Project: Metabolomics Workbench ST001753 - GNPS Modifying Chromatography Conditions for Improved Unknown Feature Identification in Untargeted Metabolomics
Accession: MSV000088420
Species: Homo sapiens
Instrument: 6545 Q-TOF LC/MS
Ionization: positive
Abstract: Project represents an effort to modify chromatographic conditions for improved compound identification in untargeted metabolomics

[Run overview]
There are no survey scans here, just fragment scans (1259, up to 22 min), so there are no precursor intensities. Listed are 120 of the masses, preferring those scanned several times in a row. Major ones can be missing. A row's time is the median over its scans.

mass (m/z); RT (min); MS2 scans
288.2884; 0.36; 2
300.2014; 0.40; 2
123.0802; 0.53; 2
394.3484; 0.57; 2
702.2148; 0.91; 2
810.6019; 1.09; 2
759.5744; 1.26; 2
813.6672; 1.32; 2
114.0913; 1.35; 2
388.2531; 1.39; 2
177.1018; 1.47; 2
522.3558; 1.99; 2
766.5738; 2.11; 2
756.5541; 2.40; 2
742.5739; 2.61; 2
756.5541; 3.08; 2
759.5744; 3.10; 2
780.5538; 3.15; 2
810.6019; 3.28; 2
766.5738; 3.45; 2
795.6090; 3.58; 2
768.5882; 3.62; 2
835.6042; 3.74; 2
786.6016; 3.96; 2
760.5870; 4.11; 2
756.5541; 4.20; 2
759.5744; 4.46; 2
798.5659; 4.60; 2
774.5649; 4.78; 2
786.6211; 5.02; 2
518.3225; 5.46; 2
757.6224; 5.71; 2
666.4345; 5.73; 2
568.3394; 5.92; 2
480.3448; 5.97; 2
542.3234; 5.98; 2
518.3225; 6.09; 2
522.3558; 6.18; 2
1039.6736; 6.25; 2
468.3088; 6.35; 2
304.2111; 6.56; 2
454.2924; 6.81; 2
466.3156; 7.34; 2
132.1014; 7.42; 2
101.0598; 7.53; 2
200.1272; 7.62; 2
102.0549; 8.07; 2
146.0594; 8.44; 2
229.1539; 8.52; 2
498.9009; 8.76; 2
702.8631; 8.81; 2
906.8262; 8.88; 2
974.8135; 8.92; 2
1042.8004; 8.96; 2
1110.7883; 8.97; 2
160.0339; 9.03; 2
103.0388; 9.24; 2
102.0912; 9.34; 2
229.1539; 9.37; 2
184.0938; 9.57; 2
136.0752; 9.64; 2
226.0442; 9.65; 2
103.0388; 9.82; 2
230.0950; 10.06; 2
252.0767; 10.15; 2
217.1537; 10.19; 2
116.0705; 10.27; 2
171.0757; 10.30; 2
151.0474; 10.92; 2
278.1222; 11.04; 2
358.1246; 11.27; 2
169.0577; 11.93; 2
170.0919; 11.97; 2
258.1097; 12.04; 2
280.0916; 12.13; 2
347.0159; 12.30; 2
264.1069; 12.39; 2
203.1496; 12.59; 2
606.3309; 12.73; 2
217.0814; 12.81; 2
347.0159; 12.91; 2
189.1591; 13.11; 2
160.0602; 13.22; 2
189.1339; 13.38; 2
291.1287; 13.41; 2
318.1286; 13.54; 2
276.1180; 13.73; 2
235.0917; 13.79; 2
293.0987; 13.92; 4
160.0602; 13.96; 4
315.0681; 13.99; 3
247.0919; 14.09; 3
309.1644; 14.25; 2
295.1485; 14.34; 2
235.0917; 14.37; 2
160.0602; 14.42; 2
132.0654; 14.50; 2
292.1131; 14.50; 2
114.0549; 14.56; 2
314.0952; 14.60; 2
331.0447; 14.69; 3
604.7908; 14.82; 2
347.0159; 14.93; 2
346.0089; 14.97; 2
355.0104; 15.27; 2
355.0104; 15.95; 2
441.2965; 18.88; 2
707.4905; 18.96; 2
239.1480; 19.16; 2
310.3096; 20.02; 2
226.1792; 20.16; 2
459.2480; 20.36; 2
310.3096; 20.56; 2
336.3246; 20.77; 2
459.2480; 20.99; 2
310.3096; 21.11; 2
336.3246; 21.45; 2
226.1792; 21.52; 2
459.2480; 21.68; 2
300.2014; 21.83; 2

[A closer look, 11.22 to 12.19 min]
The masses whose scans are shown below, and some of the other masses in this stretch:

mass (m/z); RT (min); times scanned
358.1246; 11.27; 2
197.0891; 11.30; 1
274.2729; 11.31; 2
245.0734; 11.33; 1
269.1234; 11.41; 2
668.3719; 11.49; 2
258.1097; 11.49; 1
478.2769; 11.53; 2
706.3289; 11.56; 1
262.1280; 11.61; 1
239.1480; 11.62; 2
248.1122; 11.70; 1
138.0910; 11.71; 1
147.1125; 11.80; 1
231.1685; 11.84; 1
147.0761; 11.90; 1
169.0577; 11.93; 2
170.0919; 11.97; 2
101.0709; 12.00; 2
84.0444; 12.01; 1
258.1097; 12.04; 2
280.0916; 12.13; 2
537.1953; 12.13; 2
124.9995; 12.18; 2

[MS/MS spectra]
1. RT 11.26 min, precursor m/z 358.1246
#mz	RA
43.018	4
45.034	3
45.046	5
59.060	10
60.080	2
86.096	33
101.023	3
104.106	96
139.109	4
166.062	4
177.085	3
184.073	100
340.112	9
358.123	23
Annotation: Tentatively the lipid LPC 4:1;O2 (C12H24NO9P, [M+H]+).

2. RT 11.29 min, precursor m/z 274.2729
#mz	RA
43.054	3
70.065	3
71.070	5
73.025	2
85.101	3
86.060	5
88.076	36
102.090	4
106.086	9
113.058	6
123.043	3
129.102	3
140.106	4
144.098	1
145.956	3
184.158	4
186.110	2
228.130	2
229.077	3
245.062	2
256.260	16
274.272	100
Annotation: Tentatively Lauryldiethanolamine, CCCCCCCCCCCCN(CCO)CCO or a related isomer (C16H35NO2, [M+H]+).
Structure candidates, most likely first:
- Lauryldiethanolamine, CCCCCCCCCCCCN(CCO)CCO as [M+H]+ (34%)
- Palmitic acid, CCCCCCCCCCCCCCCC(=O)O as [M+NH4]+ (30%)
- something else (36%)

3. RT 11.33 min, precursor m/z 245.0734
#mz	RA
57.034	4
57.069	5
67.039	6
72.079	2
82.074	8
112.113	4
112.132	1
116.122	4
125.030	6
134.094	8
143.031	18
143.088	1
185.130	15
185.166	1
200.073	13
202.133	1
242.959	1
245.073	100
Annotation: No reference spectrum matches. No formula scored well. By mass alone: 57.034 C3H5O+.

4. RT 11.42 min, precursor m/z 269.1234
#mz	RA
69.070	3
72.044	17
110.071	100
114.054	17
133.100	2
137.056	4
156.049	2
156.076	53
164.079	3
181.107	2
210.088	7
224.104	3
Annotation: [M+H]+, C11H16N4O4, CC(=O)NCCC(=O)NC(Cc1cnc[nH]1)C(=O)O, N-Acetyl-L-carnosine [level 2] No standard was run, so an isomer is possible. Class: Organic acids and derivatives / Peptidomimetics.

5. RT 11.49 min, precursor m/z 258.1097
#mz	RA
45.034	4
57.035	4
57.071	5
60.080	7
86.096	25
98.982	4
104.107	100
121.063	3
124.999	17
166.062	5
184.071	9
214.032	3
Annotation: Putatively Glycero-3-phosphocholine (C8H20NO6P, [M+H]+): C[N+](C)(C)CCOP(=O)([O-])OCC(O)CO Stereochemistry is not determined. Belongs to Lipids and lipid-like molecules > Glycerophospholipids.

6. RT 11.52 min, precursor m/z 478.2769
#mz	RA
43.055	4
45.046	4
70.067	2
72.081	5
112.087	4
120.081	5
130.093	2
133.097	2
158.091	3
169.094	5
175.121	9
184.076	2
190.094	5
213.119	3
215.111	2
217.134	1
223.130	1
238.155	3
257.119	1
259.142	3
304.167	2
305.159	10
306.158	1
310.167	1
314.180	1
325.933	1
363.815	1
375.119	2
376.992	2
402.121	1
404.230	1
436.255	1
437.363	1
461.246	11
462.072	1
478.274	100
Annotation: Fragment formulas: 190.094 C5H12N5O3+, 120.081 C8H10N+, 112.087 C5H10N3+, 72.081 C4H10N+. Ion formula probably C22H36N7O5+.

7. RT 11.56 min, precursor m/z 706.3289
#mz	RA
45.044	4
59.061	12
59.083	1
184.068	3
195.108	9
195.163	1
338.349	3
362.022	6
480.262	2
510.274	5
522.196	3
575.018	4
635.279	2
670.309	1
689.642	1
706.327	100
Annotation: Likely formula C29H49N9O9 ([M+K]+, ion C29H49KN9O9+). This ion alone may not settle the call.

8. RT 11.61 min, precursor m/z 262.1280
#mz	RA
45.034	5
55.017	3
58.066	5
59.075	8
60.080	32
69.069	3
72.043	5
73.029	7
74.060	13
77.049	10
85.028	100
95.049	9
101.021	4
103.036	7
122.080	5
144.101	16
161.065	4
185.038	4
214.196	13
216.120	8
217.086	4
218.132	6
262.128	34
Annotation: Level 3: CAR 4:1;O2 | C11H19NO6 | [M+H]+.

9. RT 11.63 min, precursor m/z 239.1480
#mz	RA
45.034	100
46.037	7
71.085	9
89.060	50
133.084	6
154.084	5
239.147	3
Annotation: [M+H]+ of C10H22O6; probably pentaethylene glycol, OCCOCCOCCOCCOCCO or a near isomer. Likely class: Organooxygen compounds.
Structure candidates for C10H22O6 [M+H]+, most likely first:
- pentaethylene glycol, OCCOCCOCCOCCOCCO (33%)
- something else (67%)

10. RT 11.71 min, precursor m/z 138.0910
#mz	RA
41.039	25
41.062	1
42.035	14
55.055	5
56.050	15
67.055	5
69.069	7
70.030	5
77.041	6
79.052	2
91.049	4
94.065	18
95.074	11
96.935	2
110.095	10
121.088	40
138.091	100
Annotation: Composition C8H12NO+; not identified further.
Structure candidates for C8H12NO [M]+, most likely first:
- 1-hydroxy-3,4,5-trimethylpyridin-1-ium, Cc1c[n+](O)cc(C)c1C (20%)
- 1-hydroxy-2,3,6-trimethylpyridin-1-ium, Cc1ccc(C)[n+](O)c1C (13%)
- 1-hydroxy-2,4,6-trimethylpyridin-1-ium, Cc1cc(C)[n+](O)c(C)c1 (12%)
- 1-hydroxy-2,3,4-trimethylpyridin-1-ium, Cc1cc[n+](O)c(C)c1C (10%)
- 1,2,6-trimethylpyridin-1-ium-3-ol, Cc1ccc(O)c(C)[n+]1C (7%)
- something else (38%)

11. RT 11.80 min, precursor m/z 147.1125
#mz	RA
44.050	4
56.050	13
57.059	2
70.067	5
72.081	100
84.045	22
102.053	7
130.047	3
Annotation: Assigned ions: 84.045 C4H6NO+, 72.081 C4H10N+, 56.050 C3H6N+. Composition C6H15N2O2+; not identified further. Likely class: Carboxylic acids and derivatives.

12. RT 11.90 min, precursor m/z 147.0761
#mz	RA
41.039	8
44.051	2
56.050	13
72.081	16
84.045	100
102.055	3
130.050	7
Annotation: Fragment formulas: 130.050 C5H8NO3+, 84.045 C4H6NO+, 56.050 C3H6N+, 41.039 C3H5+. [M+H]+ of Glutamine (C5H10N2O3); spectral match. N=C(O)CCC(N)C(=O)O Stereochemistry is not determined. Compound class: Organic acids and derivatives > Carboxylic acids and derivatives.

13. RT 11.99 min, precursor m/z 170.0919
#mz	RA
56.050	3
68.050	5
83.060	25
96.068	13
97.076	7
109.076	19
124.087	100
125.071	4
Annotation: Assigned ions: 124.087 C6H10N3+, 109.076 C6H9N2+, 83.060 C4H7N2+. [M+H]+ of C7H11N3O2, probably 1-Methyl-L-histidine, Cn1cnc(CC(N)C(=O)O)c1. Likely class: Carboxylic acids and derivatives.
Structure candidates for C7H11N3O2 [M+H]+, most likely first:
- 1-Methyl-L-histidine, Cn1cnc(CC(N)C(=O)O)c1 (88%)
- something else (12%)

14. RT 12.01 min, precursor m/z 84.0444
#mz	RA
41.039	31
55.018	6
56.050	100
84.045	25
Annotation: Composition C4H6NO+; not identified further.

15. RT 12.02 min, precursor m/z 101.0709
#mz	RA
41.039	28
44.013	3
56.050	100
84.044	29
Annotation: Composition C4H9N2O+; not identified further.

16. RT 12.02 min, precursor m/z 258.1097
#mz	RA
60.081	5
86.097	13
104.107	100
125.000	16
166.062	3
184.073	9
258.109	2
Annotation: [M+H]+ of Glycero-3-phosphocholine (C8H20NO6P); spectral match. C[N+](C)(C)CCOP(=O)([O-])OCC(O)CO. Compound class: Lipids and lipid-like molecules / Glycerophospholipids.

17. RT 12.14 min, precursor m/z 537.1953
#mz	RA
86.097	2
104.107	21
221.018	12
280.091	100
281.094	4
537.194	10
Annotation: Fragments: 280.091 C8H20NNaO6P+, 104.107 C5H14NO+. Composition C16H40N2NaO12P2+; not identified further. Likely class: Glycerophospholipids.

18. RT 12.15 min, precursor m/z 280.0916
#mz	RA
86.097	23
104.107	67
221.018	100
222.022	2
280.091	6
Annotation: [M+Na]+ of C8H20NO6P: Glycero-3-phosphocholine, C[N+](C)(C)CCOP(=O)([O-])OCC(O)CO. Likely class: Glycerophospholipids.
Structure candidates for C8H20NO6P [M+Na]+, most likely first:
- Glycero-3-phosphocholine, C[N+](C)(C)CCOP(=O)([O-])OCC(O)CO (98%)
- something else (2%)

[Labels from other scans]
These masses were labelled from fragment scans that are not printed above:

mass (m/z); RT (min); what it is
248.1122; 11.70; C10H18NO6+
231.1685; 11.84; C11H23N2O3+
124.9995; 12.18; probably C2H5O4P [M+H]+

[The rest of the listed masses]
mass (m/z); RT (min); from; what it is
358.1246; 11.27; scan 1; tentatively LPC 4:1;O2, C12H24NO9P [M+H]+
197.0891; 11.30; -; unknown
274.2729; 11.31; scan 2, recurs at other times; tentatively Lauryldiethanolamine or an isomer, C16H35NO2 [M+H]+, usually a lab contaminant (perhaps background, or a peak's tail)
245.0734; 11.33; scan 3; unknown
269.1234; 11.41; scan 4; putatively N-Acetyl-L-carnosine, C11H16N4O4 [M+H]+
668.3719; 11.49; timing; probably [M+H]+ of the molecule that gives 706.3289 (C29H49N9O9)
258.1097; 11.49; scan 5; putatively Glycero-3-phosphocholine, C8H20NO6P [M+H]+
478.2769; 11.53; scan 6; tentatively C22H36N7O5+
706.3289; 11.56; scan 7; probably C29H49N9O9 [M+K]+
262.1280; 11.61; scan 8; CAR 4:1;O2, C11H19NO6 [M+H]+
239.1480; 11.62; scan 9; likely pentaethylene glycol or an isomer, C10H22O6 [M+H]+, usually a lab contaminant
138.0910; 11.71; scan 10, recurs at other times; C8H12NO+ (perhaps background, or a peak's tail)
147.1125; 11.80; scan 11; C6H15N2O2+
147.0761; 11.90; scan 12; putatively Glutamine, C5H10N2O3 [M+H]+
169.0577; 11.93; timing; probably [M+Na]+ of the molecule that gives 147.0761 (putatively Glutamine)
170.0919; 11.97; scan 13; likely 1-Methyl-L-histidine, C7H11N3O2 [M+H]+
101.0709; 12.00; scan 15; C4H9N2O+
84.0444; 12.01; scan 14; C4H6NO+
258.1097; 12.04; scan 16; putatively Glycero-3-phosphocholine, C8H20NO6P [M+H]+
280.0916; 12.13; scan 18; Glycero-3-phosphocholine, C8H20NO6P [M+Na]+
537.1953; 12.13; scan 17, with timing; probably [2M+Na]+ of the molecule that gives 280.0916 (Glycero-3-phosphocholine)

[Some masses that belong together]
- At 11.56 min, 2 masses probably come from one molecule, C29H49N9O9: 706.3289 [M+K]+ and 668.3719 [M+H]+.
- At 11.90 min, 2 masses probably come from one molecule, putatively Glutamine (C5H10N2O3): 147.0761 [M+H]+ and 169.0577 [M+Na]+.
- At 12.13 min, 2 masses probably come from one molecule, Glycero-3-phosphocholine (C8H20NO6P): 280.0916 [M+Na]+ and 537.1953 [2M+Na]+.